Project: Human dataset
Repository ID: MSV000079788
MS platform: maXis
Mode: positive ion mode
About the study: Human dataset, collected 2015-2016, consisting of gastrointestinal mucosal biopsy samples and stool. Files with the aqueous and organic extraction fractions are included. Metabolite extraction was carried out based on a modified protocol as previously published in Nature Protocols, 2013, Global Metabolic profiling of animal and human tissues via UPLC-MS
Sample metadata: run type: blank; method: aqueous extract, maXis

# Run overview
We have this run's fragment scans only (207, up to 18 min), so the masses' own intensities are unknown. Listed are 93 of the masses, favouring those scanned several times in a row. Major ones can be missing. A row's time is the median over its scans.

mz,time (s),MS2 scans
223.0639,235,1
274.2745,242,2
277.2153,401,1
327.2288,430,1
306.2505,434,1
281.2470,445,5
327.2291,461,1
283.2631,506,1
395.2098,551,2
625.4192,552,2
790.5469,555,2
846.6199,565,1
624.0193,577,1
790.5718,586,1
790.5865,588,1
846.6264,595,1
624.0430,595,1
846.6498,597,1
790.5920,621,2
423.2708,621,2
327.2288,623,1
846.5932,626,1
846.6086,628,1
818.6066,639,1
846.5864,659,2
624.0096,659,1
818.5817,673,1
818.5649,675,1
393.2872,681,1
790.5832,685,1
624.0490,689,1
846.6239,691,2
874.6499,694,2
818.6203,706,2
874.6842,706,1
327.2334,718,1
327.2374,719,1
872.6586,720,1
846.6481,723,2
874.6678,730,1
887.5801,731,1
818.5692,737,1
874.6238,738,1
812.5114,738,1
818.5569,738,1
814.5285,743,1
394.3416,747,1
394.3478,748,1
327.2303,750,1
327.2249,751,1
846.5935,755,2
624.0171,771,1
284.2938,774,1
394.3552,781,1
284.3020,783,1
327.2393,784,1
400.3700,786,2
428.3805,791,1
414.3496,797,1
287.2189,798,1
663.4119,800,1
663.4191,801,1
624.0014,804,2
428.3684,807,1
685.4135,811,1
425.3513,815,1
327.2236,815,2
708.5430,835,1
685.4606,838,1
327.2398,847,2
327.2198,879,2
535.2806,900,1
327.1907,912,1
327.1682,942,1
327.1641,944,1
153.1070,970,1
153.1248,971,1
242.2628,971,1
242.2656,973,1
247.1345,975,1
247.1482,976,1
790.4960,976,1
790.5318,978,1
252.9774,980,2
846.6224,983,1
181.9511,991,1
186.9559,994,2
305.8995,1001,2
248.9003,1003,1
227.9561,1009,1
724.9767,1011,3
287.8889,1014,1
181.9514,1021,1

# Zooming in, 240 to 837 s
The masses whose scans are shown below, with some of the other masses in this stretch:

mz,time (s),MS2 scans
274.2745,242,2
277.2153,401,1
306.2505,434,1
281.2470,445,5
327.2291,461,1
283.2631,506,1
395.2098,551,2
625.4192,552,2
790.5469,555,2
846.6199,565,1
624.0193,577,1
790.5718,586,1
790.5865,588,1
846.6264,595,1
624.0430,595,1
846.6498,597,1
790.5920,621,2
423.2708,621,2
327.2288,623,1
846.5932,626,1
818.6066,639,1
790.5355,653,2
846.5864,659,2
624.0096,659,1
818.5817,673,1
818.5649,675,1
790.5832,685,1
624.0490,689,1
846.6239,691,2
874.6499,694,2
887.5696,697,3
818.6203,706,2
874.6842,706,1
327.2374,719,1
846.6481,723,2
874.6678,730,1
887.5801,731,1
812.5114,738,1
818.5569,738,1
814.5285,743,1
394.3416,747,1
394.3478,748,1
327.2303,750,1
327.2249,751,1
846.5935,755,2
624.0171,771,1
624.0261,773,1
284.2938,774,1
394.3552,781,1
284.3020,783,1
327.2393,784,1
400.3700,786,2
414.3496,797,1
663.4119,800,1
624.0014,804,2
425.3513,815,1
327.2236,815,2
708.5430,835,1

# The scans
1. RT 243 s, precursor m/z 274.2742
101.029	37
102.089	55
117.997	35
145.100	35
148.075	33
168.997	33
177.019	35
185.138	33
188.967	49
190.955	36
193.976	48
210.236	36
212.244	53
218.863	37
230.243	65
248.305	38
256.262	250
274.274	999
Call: Tentative composition C16H36NO2+.

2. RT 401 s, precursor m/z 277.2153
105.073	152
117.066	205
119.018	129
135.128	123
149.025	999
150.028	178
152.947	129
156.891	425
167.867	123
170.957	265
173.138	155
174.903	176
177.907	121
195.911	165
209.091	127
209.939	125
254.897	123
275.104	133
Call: Ion formula C18H29O2+; adduct and structure open. This scan alone may not settle the call. Some main peaks are unassigned, so the spectrum may be mixed.

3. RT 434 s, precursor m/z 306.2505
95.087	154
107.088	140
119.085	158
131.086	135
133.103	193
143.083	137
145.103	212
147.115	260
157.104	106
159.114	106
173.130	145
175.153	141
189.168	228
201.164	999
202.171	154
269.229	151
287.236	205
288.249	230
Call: No confident match or formula.

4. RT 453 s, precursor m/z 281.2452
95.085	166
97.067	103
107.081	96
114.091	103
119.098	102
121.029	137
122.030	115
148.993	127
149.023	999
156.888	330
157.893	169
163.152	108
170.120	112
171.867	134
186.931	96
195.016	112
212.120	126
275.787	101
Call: Tentative composition C18H33O2+. This scan alone may not settle the call. Some main peaks are unassigned, so the spectrum may be mixed.

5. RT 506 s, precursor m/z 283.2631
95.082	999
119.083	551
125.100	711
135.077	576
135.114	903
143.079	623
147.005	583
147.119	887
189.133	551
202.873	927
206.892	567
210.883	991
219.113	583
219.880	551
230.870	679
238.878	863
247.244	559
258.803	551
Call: Tentative composition C18H35O2+. Some main peaks are unassigned, so the spectrum may be mixed.

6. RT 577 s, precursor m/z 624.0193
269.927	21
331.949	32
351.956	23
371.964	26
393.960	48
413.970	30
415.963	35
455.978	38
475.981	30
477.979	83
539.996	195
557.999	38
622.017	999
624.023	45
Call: Likely inorganic or metal-containing ion. (p = 0.80)

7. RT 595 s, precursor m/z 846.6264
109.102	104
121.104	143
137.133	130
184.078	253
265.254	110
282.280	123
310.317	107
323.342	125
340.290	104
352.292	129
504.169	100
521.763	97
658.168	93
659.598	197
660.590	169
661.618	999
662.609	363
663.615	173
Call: Ion formula C46H89NO10P+; adduct and structure open. This scan alone may not settle the call.

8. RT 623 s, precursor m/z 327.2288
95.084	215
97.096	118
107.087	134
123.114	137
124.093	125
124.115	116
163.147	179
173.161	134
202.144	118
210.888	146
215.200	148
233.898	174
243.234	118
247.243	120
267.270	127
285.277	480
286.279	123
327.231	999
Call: Tentative composition C22H31O2+. This spectrum alone may not be enough to confirm it. Some main peaks are unassigned, so the spectrum may be mixed.

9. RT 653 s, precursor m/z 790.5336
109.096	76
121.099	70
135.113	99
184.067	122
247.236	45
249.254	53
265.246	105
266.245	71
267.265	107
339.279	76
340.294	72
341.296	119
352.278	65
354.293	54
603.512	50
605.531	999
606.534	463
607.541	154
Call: Tentative composition C43H78NNaO8P+. This ion alone may not settle the call.

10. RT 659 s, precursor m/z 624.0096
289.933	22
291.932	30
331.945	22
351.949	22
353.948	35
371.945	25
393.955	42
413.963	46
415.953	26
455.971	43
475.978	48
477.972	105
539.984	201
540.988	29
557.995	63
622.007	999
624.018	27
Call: Likely inorganic or metal-containing ion. (p = 0.80)

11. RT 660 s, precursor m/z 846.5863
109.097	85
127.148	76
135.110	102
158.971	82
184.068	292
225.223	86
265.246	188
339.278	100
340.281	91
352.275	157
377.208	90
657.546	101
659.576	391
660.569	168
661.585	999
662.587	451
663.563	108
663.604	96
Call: Fragments with one fitting formula: 127.148 C9H19+.

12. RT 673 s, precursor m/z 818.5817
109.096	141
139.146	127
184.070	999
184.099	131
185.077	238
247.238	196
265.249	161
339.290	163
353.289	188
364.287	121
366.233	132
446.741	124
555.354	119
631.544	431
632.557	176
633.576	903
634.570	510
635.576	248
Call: Tentative composition C44H85NO10P+. This scan alone may not settle the call. (p = 0.81).
Annotated peaks: 339.290 = C21H39O3+; 632.557 = C40H74NO4+ (C4H11O6P lost)

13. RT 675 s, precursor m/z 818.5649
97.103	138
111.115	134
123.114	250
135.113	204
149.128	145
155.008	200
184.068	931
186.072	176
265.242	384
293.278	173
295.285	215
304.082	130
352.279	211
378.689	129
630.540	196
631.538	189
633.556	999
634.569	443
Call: Tentative composition C47H81NO8P+.

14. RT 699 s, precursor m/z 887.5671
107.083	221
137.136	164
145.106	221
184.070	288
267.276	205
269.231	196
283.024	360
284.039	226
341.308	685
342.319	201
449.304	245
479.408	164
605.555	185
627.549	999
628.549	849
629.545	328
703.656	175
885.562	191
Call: Tentatively the lipid PI 38:4 (C47H83O13P, [M+H]+). This scan alone may not settle the call. (p = 0.69).
Annotated peaks: 479.408 = C30H55O4+

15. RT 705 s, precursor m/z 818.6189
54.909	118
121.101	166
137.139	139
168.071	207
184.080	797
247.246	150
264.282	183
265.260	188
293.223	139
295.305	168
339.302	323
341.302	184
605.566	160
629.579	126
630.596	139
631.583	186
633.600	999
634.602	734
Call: Fragments with one fitting formula: 121.101 C9H13+.

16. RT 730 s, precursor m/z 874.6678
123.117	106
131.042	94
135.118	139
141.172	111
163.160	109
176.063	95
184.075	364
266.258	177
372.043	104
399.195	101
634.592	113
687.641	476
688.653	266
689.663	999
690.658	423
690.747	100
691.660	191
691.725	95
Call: Fragments with one fitting formula: 135.118 C10H15+, 123.117 C9H15+.

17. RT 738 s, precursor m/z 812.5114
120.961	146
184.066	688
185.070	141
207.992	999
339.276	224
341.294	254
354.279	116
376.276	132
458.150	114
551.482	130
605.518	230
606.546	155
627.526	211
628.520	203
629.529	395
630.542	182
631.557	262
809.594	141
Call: Tentatively the lipid PE 40:7 (C45H76NO8P, [M+Na]+). This ion alone may not settle the call. (p = 0.53).
Annotated peaks: 354.279 = C24H36NO+

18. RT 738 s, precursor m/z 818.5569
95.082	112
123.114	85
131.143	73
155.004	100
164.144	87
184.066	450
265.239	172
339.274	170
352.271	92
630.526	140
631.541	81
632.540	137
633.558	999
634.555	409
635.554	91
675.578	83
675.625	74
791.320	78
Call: Fragments with one fitting formula: 164.144 C11H18N+, 131.143 C8H19O+.

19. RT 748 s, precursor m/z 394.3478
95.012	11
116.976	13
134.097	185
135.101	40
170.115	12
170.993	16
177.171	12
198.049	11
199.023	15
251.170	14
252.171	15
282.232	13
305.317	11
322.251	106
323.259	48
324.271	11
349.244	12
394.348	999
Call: [M+H]+ of C28H43N; best candidate, uncertain: DODPA, CC(C)(C)CC(C)(C)c1ccc(Nc2ccc(C(C)(C)CC(C)(C)C)cc2)cc1. (p = 0.60). Likely class: Benzene and substituted derivatives.
Ranked candidates for C28H43N [M+H]+: DODPA, CC(C)(C)CC(C)(C)c1ccc(Nc2ccc(C(C)(C)CC(C)(C)C)cc2)cc1 0.60; CCC(C)CC(C)(C)c1ccc(Nc2ccc(C(C)(C)CC(C)(C)C)cc2)cc1 0.05; none of these 0.35
Annotated peaks: 134.097 = C9H12N+; 305.317 = C22H41+ (C6H3N lost); 322.251 = C23H32N+ (C5H12 lost); 394.348 = C28H44N+ precursor

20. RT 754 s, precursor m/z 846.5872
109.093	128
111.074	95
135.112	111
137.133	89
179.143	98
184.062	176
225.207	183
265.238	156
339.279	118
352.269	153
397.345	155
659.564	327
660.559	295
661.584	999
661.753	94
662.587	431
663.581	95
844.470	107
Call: Fragments with one fitting formula: 137.133 C10H17+, 135.112 C5H15N2O2+.

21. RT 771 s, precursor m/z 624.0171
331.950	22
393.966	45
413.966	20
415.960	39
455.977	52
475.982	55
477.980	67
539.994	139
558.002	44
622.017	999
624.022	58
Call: Likely inorganic or metal-containing ion. (p = 0.80)

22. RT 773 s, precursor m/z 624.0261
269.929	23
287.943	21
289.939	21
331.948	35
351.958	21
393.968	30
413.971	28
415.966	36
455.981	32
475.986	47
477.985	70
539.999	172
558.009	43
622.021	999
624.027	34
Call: Likely inorganic or metal-containing ion. This scan alone may not settle the call. (p = 0.78)

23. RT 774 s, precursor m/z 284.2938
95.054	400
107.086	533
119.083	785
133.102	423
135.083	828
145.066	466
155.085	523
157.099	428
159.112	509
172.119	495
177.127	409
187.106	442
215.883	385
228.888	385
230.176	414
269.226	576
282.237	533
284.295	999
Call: Tentative composition C18H38NO+. Some main peaks are unassigned, so the spectrum may be mixed.

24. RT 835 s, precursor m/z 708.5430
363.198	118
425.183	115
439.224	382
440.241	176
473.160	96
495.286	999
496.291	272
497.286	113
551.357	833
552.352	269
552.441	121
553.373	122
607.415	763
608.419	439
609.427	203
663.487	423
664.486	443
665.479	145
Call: Neutral losses: C2H7N to 663.487. Candidate ion formulas, none certain: C38H80NO6P2+ 0.16.

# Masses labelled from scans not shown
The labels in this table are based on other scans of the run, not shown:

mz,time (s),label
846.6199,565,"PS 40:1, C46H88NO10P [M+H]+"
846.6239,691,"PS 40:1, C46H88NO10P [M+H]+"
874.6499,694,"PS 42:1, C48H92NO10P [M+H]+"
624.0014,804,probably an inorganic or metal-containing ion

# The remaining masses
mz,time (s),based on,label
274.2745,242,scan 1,tentatively C16H36NO2+
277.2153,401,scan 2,probably C18H29O2+ (the spectrum may be mixed)
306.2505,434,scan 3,not assigned
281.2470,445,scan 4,tentatively C18H33O2+ (the spectrum may be mixed)
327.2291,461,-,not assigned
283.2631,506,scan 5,tentatively C18H35O2+ (the spectrum may be mixed)
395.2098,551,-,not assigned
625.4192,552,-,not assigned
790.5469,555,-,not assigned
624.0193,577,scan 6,probably an inorganic or metal-containing ion
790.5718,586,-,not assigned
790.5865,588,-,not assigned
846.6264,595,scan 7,probably C46H89NO10P+
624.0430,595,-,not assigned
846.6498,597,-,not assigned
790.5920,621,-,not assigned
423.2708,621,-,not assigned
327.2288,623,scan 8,tentatively C22H31O2+ (the spectrum may be mixed)
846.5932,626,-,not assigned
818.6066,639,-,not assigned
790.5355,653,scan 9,tentatively C43H78NNaO8P+
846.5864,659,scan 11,not assigned
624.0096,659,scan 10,probably an inorganic or metal-containing ion
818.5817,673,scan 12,tentatively C44H85NO10P+
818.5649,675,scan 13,tentatively C47H81NO8P+
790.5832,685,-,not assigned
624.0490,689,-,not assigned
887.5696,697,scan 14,"tentatively PI 38:4, C47H83O13P [M+H]+"
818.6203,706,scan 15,not assigned
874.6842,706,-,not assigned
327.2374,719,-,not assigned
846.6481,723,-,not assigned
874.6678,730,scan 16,not assigned
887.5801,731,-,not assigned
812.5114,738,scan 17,"tentatively PE 40:7, C45H76NO8P [M+Na]+"
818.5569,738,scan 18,not assigned
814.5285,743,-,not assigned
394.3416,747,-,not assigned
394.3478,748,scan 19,"tentatively DODPA, C28H43N [M+H]+, usually a lab contaminant"
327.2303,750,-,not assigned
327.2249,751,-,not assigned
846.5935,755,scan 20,not assigned
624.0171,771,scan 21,probably an inorganic or metal-containing ion
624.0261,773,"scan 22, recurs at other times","probably an inorganic or metal-containing ion (perhaps background, or a peak's tail)"
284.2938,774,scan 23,tentatively C18H38NO+ (the spectrum may be mixed)
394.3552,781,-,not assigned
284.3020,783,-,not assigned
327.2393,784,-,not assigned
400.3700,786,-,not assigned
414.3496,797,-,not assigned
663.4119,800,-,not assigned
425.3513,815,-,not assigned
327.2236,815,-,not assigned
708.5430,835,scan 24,not assigned